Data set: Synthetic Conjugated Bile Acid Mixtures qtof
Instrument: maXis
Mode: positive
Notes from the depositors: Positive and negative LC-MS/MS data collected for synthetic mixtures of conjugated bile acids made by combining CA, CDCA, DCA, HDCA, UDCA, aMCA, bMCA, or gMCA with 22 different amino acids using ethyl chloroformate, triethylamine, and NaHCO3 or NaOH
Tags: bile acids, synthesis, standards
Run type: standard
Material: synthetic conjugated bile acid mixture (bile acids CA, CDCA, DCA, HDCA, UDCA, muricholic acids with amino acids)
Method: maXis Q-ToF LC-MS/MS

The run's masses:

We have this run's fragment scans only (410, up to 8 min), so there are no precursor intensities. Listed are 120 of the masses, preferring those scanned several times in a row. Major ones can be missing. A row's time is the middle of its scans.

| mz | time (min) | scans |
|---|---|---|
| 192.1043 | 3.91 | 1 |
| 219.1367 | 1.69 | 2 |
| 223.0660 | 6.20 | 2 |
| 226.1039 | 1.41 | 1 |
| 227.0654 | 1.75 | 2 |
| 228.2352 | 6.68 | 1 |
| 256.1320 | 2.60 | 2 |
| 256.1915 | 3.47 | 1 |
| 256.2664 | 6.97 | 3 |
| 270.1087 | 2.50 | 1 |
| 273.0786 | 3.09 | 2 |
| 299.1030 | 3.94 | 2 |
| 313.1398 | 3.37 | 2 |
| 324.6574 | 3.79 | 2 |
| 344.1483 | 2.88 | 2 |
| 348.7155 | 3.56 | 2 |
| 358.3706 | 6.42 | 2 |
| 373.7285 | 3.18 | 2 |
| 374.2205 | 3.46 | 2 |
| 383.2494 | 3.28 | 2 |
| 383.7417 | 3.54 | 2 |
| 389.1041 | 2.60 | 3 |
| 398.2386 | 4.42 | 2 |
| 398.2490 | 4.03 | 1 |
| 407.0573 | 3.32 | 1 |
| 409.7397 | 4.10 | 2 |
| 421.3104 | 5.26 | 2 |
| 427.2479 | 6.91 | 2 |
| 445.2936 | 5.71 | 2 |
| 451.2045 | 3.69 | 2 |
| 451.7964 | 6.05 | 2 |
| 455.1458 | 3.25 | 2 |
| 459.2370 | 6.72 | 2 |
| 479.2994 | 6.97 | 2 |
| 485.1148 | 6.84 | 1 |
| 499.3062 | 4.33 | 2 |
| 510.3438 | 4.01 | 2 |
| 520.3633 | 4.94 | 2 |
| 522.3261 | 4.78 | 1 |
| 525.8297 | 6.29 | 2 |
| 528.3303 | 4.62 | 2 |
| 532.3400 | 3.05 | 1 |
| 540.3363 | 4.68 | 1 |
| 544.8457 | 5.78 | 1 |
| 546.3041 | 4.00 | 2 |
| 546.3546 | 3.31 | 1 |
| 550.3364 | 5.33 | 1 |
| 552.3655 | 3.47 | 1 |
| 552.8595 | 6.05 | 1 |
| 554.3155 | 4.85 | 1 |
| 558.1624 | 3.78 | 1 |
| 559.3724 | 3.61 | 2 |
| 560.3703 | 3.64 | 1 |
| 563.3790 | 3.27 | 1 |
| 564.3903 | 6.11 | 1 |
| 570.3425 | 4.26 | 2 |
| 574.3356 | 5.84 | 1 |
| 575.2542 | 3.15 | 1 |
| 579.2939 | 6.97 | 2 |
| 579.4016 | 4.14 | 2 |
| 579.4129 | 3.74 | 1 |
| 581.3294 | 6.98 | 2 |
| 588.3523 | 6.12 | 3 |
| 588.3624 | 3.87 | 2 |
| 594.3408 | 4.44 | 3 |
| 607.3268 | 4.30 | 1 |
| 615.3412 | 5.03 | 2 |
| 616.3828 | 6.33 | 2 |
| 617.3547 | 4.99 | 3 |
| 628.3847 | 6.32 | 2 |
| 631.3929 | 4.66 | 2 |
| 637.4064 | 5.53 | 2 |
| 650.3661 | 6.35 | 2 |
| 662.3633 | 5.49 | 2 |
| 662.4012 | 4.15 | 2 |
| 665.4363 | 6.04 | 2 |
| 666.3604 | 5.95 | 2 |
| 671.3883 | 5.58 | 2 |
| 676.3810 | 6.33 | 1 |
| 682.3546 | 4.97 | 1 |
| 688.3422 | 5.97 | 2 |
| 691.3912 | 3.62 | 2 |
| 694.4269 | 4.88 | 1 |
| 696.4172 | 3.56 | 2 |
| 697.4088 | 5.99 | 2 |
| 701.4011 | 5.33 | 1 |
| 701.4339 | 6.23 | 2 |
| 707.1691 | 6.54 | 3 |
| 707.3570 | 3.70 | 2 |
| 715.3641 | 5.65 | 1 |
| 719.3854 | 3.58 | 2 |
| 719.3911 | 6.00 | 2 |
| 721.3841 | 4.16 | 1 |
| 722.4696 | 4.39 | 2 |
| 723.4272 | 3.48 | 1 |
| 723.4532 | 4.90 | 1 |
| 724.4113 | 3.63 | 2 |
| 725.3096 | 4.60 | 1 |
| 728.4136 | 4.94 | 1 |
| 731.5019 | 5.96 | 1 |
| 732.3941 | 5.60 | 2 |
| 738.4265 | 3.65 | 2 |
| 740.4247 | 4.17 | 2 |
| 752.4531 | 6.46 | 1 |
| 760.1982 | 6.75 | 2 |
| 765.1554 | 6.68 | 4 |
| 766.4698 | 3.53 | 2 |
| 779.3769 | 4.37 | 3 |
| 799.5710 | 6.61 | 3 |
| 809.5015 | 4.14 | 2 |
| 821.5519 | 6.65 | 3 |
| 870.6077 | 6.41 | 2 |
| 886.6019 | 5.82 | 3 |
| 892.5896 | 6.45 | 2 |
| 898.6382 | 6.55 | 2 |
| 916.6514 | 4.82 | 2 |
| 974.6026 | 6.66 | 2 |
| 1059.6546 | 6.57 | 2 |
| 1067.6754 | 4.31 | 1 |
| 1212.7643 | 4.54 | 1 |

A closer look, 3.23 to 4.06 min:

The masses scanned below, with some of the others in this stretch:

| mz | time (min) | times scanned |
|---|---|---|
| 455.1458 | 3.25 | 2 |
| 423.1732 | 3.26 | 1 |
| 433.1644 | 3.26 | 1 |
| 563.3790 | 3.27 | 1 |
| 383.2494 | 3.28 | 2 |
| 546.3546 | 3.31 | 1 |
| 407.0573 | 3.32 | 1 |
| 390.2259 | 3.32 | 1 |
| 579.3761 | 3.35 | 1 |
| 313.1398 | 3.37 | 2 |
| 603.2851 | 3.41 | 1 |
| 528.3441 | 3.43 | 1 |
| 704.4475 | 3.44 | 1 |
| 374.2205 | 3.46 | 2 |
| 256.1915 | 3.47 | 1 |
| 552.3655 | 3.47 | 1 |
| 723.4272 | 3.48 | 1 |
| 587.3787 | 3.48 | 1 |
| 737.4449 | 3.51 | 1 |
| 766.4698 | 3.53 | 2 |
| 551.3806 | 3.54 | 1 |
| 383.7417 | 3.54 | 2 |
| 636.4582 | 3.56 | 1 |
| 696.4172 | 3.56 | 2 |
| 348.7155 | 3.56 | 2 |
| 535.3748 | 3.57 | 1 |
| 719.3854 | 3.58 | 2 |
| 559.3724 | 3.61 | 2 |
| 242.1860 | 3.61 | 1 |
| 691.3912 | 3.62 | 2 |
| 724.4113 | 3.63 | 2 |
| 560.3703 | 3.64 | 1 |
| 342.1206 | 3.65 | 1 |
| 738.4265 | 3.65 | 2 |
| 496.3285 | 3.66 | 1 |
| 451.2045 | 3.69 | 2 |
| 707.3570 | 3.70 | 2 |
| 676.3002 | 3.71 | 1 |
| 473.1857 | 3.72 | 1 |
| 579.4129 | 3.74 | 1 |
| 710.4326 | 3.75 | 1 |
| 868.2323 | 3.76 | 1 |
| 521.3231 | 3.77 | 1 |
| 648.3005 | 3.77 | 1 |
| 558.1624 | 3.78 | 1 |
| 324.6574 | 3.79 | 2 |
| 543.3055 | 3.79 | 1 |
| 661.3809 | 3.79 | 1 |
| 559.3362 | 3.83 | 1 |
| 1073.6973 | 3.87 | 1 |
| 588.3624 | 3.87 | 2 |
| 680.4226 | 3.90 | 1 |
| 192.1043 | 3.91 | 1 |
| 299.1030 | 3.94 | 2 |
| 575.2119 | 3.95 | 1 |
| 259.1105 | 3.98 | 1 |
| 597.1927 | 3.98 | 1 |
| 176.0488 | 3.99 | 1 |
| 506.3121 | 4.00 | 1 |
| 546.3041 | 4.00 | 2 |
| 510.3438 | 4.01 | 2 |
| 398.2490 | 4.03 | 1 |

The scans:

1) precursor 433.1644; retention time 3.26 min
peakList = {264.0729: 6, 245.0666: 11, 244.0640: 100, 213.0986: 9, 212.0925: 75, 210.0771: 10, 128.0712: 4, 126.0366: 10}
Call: Formula candidates: C18H29N2O8S+ 0.12.

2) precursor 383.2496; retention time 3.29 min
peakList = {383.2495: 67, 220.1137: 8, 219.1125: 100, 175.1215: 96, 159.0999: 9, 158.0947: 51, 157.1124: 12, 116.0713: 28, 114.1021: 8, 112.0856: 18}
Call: Fragments with one fitting formula: 116.0713 C5H10NO2+.

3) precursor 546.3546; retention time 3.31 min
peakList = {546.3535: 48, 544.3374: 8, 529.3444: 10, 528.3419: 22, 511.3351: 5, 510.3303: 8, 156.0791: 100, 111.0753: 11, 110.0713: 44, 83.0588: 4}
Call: Likely formula C30H47N3O6 ([M+H]+, ion C30H48N3O6+). Estimated probability 0.95.
Annotated peaks:
m/z 110.0713 C5H8N3+
m/z 546.3535 C30H48N3O6+ precursor
Chance of each structure for C30H47N3O6 [M+H]+:
CC(CCC(=O)O)C1CCC2C3C(O)CC4CC(NC(Cc5cnc[nH]5)C(=O)O)CCC4(C)C3CC(O)C12C: 0.27
His-bMCA, CC(CCC(=O)NC(Cc1cnc[nH]1)C(=O)O)C1CCC2C3C(O)C(O)C4CC(O)CCC4(C)C3CCC12C (in silico): 0.06
something else: 0.67

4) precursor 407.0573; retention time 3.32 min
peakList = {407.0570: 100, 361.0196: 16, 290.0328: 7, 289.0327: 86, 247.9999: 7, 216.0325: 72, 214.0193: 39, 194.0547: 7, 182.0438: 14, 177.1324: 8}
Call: Formula candidates: C14H19N2O8S2+ 0.15.

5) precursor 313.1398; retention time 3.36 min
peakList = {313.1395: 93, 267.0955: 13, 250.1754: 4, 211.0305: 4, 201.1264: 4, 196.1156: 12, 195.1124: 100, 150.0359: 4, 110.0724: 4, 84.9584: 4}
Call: Formula candidates: C14H21N2O6+ 0.09.

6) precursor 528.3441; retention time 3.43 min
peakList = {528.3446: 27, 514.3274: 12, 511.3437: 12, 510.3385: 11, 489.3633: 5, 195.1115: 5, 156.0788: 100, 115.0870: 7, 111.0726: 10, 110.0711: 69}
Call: Likely formula C30H45N3O5 ([M+H]+, ion C30H46N3O5+). Estimated probability 0.98.
Annotated peaks:
m/z 110.0711 C5H8N3+
m/z 115.0870 C5H11N2O+
m/z 510.3385 C30H44N3O4+ loss of H2O
m/z 511.3437 C30H45N3O4+•
m/z 514.3274 C29H44N3O5+ loss of CH2
m/z 528.3446 C30H46N3O5+ precursor
Chance of each structure:
His-bMCA, CC(CCC(=O)NC(Cc1cnc[nH]1)C(=O)O)C1CCC2C3C(O)C(O)C4CC(O)CCC4(C)C3CCC12C as [M+H-H2O]+ (in silico): 0.17
CC(CCC(=O)NC(Cc1cnc[nH]1)C(=O)O)C1CCC2C3C(=O)CC4CC(O)CCC4(C)C3CCC12C as [M+H]+: 0.08
something else: 0.75

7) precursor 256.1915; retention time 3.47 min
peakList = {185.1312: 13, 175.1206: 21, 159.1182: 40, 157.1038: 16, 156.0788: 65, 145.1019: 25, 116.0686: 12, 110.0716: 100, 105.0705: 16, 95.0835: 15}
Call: Ion formula probably C14H26NO3+.

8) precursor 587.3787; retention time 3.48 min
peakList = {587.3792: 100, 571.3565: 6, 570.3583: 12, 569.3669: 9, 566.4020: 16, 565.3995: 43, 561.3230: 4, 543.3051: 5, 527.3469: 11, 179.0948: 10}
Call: Likely formula C30H52N4O6 ([M+Na]+, ion C30H52N4NaO6+).

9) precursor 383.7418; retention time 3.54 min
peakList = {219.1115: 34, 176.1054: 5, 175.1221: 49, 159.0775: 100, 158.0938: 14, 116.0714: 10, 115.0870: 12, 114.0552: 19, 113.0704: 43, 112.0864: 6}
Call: Fragments with one fitting formula: 116.0714 C5H10NO2+, 115.0870 C5H11N2O+, 114.0552 C5H8NO2+.

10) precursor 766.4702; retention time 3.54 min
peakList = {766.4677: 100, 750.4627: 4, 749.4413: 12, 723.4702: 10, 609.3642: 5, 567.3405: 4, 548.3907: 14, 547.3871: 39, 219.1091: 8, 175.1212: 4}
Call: Losses from the precursor: HNCO to 723.4702.

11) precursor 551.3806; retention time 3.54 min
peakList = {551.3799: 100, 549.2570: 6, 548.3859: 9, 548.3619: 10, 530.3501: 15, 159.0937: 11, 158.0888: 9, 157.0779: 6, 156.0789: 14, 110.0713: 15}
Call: Fragments with one fitting formula: 110.0713 C5H8N3+. Formula candidates: C29H51N4O6+ 0.13.

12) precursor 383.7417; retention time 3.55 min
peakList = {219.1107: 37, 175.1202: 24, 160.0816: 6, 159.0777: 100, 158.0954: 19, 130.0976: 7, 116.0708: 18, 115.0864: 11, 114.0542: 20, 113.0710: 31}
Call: Fragments with one fitting formula: 130.0976 C5H12N3O+, 116.0708 C5H10NO2+, 115.0864 C5H11N2O+, 113.0710 C5H9N2O+.

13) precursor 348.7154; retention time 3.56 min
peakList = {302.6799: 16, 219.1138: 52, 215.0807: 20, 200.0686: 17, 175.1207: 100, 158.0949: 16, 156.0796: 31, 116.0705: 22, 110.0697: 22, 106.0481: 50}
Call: Fragments with one fitting formula: 116.0705 C5H10NO2+.

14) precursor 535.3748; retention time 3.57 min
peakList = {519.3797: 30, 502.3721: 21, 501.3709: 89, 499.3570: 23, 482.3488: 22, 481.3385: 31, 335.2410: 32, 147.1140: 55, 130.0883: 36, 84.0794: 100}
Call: Composition C30H51N2O6+; not identified further.

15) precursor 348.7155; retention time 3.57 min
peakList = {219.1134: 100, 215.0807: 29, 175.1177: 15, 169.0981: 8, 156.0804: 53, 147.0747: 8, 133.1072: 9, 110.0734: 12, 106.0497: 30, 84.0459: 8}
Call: Fragments with one fitting formula: 106.0497 C3H8NO3+.

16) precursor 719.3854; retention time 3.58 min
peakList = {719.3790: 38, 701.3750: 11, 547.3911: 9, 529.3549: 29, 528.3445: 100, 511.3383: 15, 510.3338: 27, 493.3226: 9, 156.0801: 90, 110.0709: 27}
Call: Losses from the precursor: H2O to 701.3750.

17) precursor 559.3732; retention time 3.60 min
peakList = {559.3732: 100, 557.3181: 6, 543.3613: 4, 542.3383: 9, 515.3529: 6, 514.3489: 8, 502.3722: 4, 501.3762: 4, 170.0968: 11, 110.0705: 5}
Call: Likely formula C30H52N2O6 ([M+Na]+, ion C30H52N2NaO6+).

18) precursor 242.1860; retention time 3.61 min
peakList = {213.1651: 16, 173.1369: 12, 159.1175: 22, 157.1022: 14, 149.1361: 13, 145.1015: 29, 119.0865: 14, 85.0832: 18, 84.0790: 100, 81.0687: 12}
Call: Not annotated.

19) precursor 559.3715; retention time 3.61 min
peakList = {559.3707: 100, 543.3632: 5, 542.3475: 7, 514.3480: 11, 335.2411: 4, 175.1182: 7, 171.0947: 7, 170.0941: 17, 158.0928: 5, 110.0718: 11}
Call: Losses from the precursor: NH3 to 542.3475. Fragments with one fitting formula: 158.0928 C6H12N3O2+.

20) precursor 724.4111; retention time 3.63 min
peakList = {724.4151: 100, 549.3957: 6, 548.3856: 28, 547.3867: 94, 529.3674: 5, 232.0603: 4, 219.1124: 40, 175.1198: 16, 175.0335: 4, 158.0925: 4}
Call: C40H51FN9O3+ fits the precursor's mass; [M+H]+ of C40H50FN9O3. Structure not assigned.
Annotated peaks:
m/z 158.0925 C6H12N3O2+
m/z 175.1198 C6H15N4O2+
m/z 724.4151 C40H51FN9O3+ precursor

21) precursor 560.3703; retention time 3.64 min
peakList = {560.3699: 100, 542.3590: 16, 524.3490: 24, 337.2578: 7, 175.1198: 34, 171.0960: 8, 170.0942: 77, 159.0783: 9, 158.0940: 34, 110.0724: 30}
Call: Likely formula C31H49N3O6 ([M+H]+, ion C31H50N3O6+). This scan alone may not settle the call. Estimated probability 0.93.
Annotated peaks:
m/z 110.0724 C5H8N3+
m/z 158.0940 C6H12N3O2+
m/z 159.0783 C6H11N2O3+
m/z 170.0942 C7H12N3O2+
m/z 524.3490 C31H46N3O4+ loss of 2 H2O
m/z 542.3590 C31H48N3O5+ loss of H2O
m/z 560.3699 C31H50N3O6+ precursor
Chance of each structure for C31H49N3O6 [M+H]+:
COC(=O)C(Cc1cnc[nH]1)NC(=O)CCC(C)C1CCC2C3C(O)C(O)C4CC(O)CCC4(C)C3CCC12C (in silico): 0.13
CC(CCC(=O)O)C1CCC2C3C(O)CC4CC(NC(Cc5cncn5C)C(=O)O)CCC4(C)C3CC(O)C12C: 0.05
COC(=O)C(Cc1cnc[nH]1)NC(=O)CCC(C)C1CCC2C3C(O)CC4CC(O)CCC4(C)C3CC(O)C12C (in silico): 0.04
something else: 0.78

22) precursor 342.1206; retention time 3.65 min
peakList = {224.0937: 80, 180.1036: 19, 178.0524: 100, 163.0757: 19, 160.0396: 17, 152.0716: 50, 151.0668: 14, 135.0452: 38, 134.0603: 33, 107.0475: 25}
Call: Likely formula C15H19NO8 ([M+H]+, ion C15H20NO8+). Estimated probability 0.92.
Annotated peaks:
m/z 134.0603 C8H8NO+
m/z 135.0452 C8H7O2+
m/z 152.0716 C8H10NO2+ loss of C7H10O6
m/z 160.0396 C9H6NO2+ loss of C6H14O6
m/z 163.0757 C10H11O2+ loss of C5H9NO6
m/z 180.1036 C10H14NO2+ loss of C5H6O6
m/z 224.0937 C11H14NO4+ loss of C4H6O4

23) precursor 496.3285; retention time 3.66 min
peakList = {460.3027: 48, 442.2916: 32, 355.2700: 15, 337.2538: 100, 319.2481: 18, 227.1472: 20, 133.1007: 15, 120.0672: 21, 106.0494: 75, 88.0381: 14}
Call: Likely formula C27H45NO7 ([M+H]+, ion C27H46NO7+).

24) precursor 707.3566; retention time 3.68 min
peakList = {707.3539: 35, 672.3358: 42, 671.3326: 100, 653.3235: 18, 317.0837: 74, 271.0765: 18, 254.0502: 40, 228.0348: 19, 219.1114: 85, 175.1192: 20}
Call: Ion formula probably C36H55N2O10S+. Estimated probability 0.69.
Annotated peaks:
m/z 228.0348 C9H10NO4S+
m/z 254.0502 C11H12NO4S+
m/z 653.3235 C33H51NO10S+•
m/z 707.3539 C36H55N2O10S+ precursor

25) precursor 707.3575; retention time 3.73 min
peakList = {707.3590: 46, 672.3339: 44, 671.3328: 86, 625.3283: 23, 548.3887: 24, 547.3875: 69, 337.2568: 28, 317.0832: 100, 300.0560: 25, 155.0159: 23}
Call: Ion formula probably C36H55N2O10S+. Estimated probability 0.69. Likely class: Steroids and steroid derivatives.
Annotated peaks:
m/z 300.0560 C12H14NO6S+
m/z 337.2568 C21H37OS+
m/z 547.3875 C33H55O4S+ loss of C3N2O6
m/z 707.3590 C36H55N2O10S+ precursor

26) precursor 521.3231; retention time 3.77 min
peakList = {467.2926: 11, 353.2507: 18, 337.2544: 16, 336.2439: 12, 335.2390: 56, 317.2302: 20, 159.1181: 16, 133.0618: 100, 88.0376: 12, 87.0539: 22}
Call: Composition C28H45N2O7+; not identified further. Estimated probability 0.99. Likely class: Steroids and steroid derivatives.
Annotated peaks:
m/z 133.0618 C4H9N2O3+
m/z 159.1181 C12H15+
m/z 337.2544 C24H33O+ loss of C4H12N2O6
m/z 353.2507 C24H33O2+ loss of C4H12N2O5
m/z 467.2926 C28H39N2O4+ loss of 3 H2O

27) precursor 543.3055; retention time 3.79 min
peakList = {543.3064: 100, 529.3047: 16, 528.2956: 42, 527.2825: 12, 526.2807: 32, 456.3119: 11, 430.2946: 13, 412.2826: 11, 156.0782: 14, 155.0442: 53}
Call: Likely formula C28H44N2O7 ([M+Na]+, ion C28H44N2NaO7+). Estimated probability 0.97. Likely class: Steroids and steroid derivatives.
Annotated peaks:
m/z 155.0442 C4H8N2NaO3+
m/z 430.2946 C24H41NNaO4+ loss of C4H3NO3
m/z 526.2807 C28H41NNaO7+ loss of NH3
m/z 543.3064 C28H44N2NaO7+ precursor
Chance of each structure for C28H44N2O7 [M+Na]+:
CC(CCC(=O)NC(CC(N)=O)C(=O)O)C1CCC2C3C(O)CC4CC(O)CCC4(C)C3CC(=O)C12C (in silico): 0.09
CC(CCC(=O)NC(CC(N)=O)C(=O)O)C1CCC2C3C(=O)C(O)C4CC(O)CCC4(C)C3CCC12C (in silico): 0.06
something else: 0.85

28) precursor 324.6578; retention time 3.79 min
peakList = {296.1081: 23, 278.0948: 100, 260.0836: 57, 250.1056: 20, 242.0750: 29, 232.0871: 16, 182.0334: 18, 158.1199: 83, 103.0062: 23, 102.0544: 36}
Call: No confident match or formula.

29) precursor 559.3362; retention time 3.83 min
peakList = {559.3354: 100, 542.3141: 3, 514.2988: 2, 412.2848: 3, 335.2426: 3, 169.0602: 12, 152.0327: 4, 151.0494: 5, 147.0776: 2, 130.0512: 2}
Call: Likely formula C29H48N2O7 ([M+Na]+, ion C29H48N2NaO7+). Estimated probability 0.85.
Annotated peaks:
m/z 130.0512 C5H8NO3+
m/z 147.0776 C5H11N2O3+
m/z 151.0494 C5H8N2NaO2+
m/z 152.0327 C5H7NNaO3+
m/z 169.0602 C5H10N2NaO3+
m/z 542.3141 C29H45NNaO7+ loss of NH3
m/z 559.3354 C29H48N2NaO7+ precursor

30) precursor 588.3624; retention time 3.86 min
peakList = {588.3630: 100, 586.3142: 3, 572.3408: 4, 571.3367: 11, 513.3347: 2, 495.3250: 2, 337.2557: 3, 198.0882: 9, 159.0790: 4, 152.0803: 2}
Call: Likely formula C30H51N3O7 ([M+Na]+, ion C30H51N3NaO7+). Estimated probability 0.94.
Annotated peaks:
m/z 152.0803 C5H11N3NaO+
m/z 159.0790 C9H12NaO+
m/z 198.0882 C8H12N3O3+
m/z 337.2557 C24H33O+
m/z 571.3367 C30H48N2NaO7+ loss of NH3
m/z 588.3630 C30H51N3NaO7+ precursor

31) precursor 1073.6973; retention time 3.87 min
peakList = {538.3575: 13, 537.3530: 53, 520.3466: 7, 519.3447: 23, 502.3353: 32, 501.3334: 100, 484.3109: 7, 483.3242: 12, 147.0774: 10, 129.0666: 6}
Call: Comes out with scan 29, and together they fit one molecule, C29H48N2O7, as [M+Na]+ there and [2M+H]+ here. That would make the ion C58H97N4O14+.
Annotated peaks:
m/z 129.0666 C5H9N2O2+
m/z 147.0774 C5H11N2O3+
m/z 483.3242 C29H43N2O4+

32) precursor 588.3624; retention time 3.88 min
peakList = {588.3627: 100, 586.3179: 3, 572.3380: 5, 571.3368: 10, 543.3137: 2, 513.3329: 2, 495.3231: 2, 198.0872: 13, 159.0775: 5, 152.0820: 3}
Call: Likely formula C30H51N3O7 ([M+Na]+, ion C30H51N3NaO7+). Estimated probability 0.93. Likely class: Steroids and steroid derivatives.
Annotated peaks:
m/z 152.0820 C7H10N3O+
m/z 159.0775 C6H11N2O3+
m/z 513.3329 C28H46N2NaO5+ loss of C2H5NO2
m/z 571.3368 C30H48N2NaO7+ loss of NH3
m/z 588.3627 C30H51N3NaO7+ precursor

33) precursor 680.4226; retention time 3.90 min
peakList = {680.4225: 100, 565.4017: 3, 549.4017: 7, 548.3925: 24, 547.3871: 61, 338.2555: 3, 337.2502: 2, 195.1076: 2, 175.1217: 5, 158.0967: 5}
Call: Ion formula probably C32H59N5NaO9+. Estimated probability 0.76.
Annotated peaks:
m/z 158.0967 C11H12N+
m/z 175.1217 C9H16N2Na+
m/z 565.4017 C30H53N4O6+ loss of C2H6NNaO3
m/z 680.4225 C32H59N5NaO9+ precursor

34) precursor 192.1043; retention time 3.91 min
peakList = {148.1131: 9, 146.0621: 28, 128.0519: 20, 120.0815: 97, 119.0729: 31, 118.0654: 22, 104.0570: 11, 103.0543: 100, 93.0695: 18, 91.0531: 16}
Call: Losses from the precursor: C2H6O to 146.0621. Fragments with one fitting formula: 148.1131 C10H14N+, 120.0815 C8H10N+.

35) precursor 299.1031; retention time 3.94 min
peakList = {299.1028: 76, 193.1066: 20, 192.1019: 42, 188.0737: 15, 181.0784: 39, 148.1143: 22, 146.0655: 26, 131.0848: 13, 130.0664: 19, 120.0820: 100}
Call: Fragments with one fitting formula: 130.0664 C9H8N+, 120.0820 C8H10N+.

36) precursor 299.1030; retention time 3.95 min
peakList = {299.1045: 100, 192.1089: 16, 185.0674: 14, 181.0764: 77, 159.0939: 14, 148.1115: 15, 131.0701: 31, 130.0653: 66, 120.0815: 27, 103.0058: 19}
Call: Fragments with one fitting formula: 130.0653 C9H8N+, 120.0815 C8H10N+.

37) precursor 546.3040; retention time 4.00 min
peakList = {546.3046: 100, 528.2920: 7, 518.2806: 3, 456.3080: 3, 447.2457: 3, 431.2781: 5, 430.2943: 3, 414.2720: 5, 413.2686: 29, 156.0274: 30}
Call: [M+Na]+ of C28H45NO8: Asp-CA, CC(CCC(=O)NC(CC(=O)O)C(=O)O)C1CCC2C3C(O)CC4CC(O)CCC4(C)C3CC(O)C12C, or an isomer much like it. Estimated probability 0.92.
Annotated peaks:
m/z 156.0274 C4H7NNaO4+
m/z 430.2943 C24H41NNaO4+ loss of C4H4O4
m/z 431.2781 C24H40NaO5+ loss of C4H5NO3
m/z 546.3046 C28H45NNaO8+ precursor

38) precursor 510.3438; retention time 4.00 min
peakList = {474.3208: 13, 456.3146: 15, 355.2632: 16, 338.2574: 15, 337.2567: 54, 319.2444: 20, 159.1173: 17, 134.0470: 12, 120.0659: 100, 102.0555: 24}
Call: Likely formula C28H47NO7 ([M+H]+, ion C28H48NO7+). Estimated probability 0.91. Likely class: Steroids and steroid derivatives.
Annotated peaks:
m/z 102.0555 C4H8NO2+
m/z 120.0659 C4H10NO3+
m/z 159.1173 C12H15+
m/z 456.3146 C28H42NO4+ loss of 3 H2O
Chance of each structure for C28H47NO7 [M+H]+:
Thr-bMCA, CC(O)C(NC(=O)CCC(C)C1CCC2C3C(O)C(O)C4CC(O)CCC4(C)C3CCC12C)C(=O)O (in silico): 0.04
Thr-CA, CC(O)C(NC(=O)CCC(C)C1CCC2C3C(O)CC4CC(O)CCC4(C)C3CC(O)C12C)C(=O)O: 0.03
CC(CCC(=O)NC(CCO)C(=O)O)C1CCC2C3C(O)C(O)C4CC(O)CCC4(C)C3CCC12C (in silico): 0.03
something else: 0.90

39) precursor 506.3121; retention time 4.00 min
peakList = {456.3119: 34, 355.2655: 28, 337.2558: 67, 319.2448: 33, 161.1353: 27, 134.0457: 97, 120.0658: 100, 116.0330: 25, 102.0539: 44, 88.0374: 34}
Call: Composition C28H44NO7+; not identified further. Estimated probability 1.00. Likely class: Steroids and steroid derivatives.
Annotated peaks:
m/z 120.0658 C4H10NO3+
m/z 134.0457 C4H8NO4+
m/z 337.2558 C24H33O+ loss of C4H11NO6
m/z 355.2655 C24H35O2+ loss of C4H9NO5
Chance of each structure for C28H43NO7 [M+H]+:
7-oxoasparaginolithocholic acid, CC(CCC(=O)NC(CC(=O)O)C(=O)O)C1CCC2C3C(=O)CC4CC(O)CCC4(C)C3CCC12C: 0.19
CC(CCC(=O)NC(CC(=O)O)C(=O)O)C1CCC2C3CCC4CC(=O)CCC4(C)C3CC(O)C12C (in silico): 0.03
something else: 0.78

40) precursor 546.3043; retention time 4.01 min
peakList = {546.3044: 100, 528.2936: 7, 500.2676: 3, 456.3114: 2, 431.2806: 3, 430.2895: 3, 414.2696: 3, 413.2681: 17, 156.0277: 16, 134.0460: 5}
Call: [M+Na]+ of C28H45NO8: Asp-CA, CC(CCC(=O)NC(CC(=O)O)C(=O)O)C1CCC2C3C(O)CC4CC(O)CCC4(C)C3CC(O)C12C, or an isomer much like it. Estimated probability 0.92.
Annotated peaks:
m/z 134.0460 C4H8NO4+
m/z 156.0277 C4H7NNaO4+
m/z 413.2681 C24H38NaO4+ loss of C4H7NO4
m/z 500.2676 C26H39NNaO7+ loss of C2H6O
m/z 528.2936 C28H43NNaO7+ loss of H2O
m/z 546.3044 C28H45NNaO8+ precursor

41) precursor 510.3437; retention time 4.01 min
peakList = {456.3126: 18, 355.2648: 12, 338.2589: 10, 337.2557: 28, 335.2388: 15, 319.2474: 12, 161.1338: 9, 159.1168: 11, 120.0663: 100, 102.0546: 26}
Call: Likely formula C28H47NO7 ([M+H]+, ion C28H48NO7+). Estimated probability 0.91.
Annotated peaks:
m/z 102.0546 C4H8NO2+
m/z 120.0663 C4H10NO3+
m/z 159.1168 C12H15+
m/z 161.1338 C12H17+
m/z 456.3126 C28H42NO4+ loss of 3 H2O
Chance of each structure for C28H47NO7 [M+H]+:
Thr-bMCA, CC(O)C(NC(=O)CCC(C)C1CCC2C3C(O)C(O)C4CC(O)CCC4(C)C3CCC12C)C(=O)O (in silico): 0.04
Thr-CA, CC(O)C(NC(=O)CCC(C)C1CCC2C3C(O)CC4CC(O)CCC4(C)C3CC(O)C12C)C(=O)O: 0.03
CC(CCC(=O)NC(CCO)C(=O)O)C1CCC2C3C(O)C(O)C4CC(O)CCC4(C)C3CCC12C (in silico): 0.03
something else: 0.90

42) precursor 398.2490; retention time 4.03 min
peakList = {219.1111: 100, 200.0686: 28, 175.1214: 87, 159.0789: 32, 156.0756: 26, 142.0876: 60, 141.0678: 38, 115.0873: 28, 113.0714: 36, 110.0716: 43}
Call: Fragments with one fitting formula: 142.0876 C7H12NO2+, 115.0873 C5H11N2O+, 113.0714 C5H9N2O+, 110.0716 C5H8N3+.

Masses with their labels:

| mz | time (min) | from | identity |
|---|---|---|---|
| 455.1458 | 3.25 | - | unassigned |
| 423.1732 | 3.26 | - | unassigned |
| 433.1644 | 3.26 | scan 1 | unassigned |
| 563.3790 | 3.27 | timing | probably [M+NH4]+ of the molecule that gives 546.3546 (C30H47N3O6) |
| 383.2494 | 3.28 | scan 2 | unassigned |
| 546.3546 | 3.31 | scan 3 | probably C30H47N3O6 [M+H]+ |
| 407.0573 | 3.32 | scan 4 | unassigned |
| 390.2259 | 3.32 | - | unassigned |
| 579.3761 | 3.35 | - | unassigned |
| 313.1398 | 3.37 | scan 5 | unassigned |
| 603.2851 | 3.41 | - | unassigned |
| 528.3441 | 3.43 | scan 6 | probably C30H45N3O5 [M+H]+ |
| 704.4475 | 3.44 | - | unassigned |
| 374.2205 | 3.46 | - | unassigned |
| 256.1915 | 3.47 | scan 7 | tentatively C14H26NO3+ |
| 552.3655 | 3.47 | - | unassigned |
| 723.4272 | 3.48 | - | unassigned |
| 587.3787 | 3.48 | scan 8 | probably C30H52N4O6 [M+Na]+ |
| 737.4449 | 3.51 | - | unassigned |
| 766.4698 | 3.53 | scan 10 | unassigned |
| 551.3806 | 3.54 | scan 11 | unassigned |
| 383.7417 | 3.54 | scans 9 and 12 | unassigned |
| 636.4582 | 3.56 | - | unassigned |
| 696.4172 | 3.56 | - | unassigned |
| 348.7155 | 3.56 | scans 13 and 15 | unassigned |
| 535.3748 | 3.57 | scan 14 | probably C30H51N2O6+ |
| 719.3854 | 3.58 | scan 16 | unassigned |
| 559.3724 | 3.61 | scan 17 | probably C30H52N2O6 [M+Na]+ |
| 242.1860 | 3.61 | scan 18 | unassigned |
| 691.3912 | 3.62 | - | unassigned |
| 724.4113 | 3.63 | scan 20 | probably C40H50FN9O3 [M+H]+ |
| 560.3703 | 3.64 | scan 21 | probably C31H49N3O6 [M+H]+ |
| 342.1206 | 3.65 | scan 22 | probably C15H19NO8 [M+H]+ |
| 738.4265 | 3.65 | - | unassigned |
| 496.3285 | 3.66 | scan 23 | probably C27H45NO7 [M+H]+ |
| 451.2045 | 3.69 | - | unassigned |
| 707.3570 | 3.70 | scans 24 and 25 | tentatively C36H55N2O10S+ |
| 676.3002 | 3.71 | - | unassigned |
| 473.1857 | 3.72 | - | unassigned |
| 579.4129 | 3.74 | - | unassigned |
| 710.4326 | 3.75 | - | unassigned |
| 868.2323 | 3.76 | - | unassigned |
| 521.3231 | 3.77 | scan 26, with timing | probably [M+H]+ of the molecule that gives 543.3055 (C28H44N2O7) |
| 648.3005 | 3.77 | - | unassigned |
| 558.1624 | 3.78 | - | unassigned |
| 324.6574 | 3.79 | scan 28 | unassigned |
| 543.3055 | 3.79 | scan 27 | probably C28H44N2O7 [M+Na]+ |
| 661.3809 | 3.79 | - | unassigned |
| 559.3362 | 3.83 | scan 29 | probably C29H48N2O7 [M+Na]+ |
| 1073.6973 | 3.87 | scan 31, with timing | probably [2M+H]+ of the molecule that gives 559.3362 (C29H48N2O7) |
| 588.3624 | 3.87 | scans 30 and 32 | probably C30H51N3O7 [M+Na]+ |
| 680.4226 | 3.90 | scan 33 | tentatively C32H59N5NaO9+ |
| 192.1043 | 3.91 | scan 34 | unassigned |
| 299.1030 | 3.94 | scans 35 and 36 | unassigned |
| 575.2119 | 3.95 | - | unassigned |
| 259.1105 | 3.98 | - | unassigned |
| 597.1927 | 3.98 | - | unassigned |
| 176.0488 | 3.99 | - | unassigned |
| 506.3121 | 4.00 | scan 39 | C28H44NO7+ |
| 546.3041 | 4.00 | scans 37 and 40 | Asp-CA or an isomer, C28H45NO8 [M+Na]+ |
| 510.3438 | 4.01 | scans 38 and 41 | probably C28H47NO7 [M+H]+ |
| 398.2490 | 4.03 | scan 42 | unassigned |

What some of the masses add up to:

- At 3.31 min, 2 masses probably come from one molecule, C30H47N3O6: 546.3546 [M+H]+ and 563.3790 [M+NH4]+.
- At 3.79 min, 2 masses probably come from one molecule, C28H44N2O7: 543.3055 [M+Na]+ and 521.3231 [M+H]+.
- At 3.83 min, 2 masses probably come from one molecule, C29H48N2O7: 559.3362 [M+Na]+ and 1073.6973 [2M+H]+.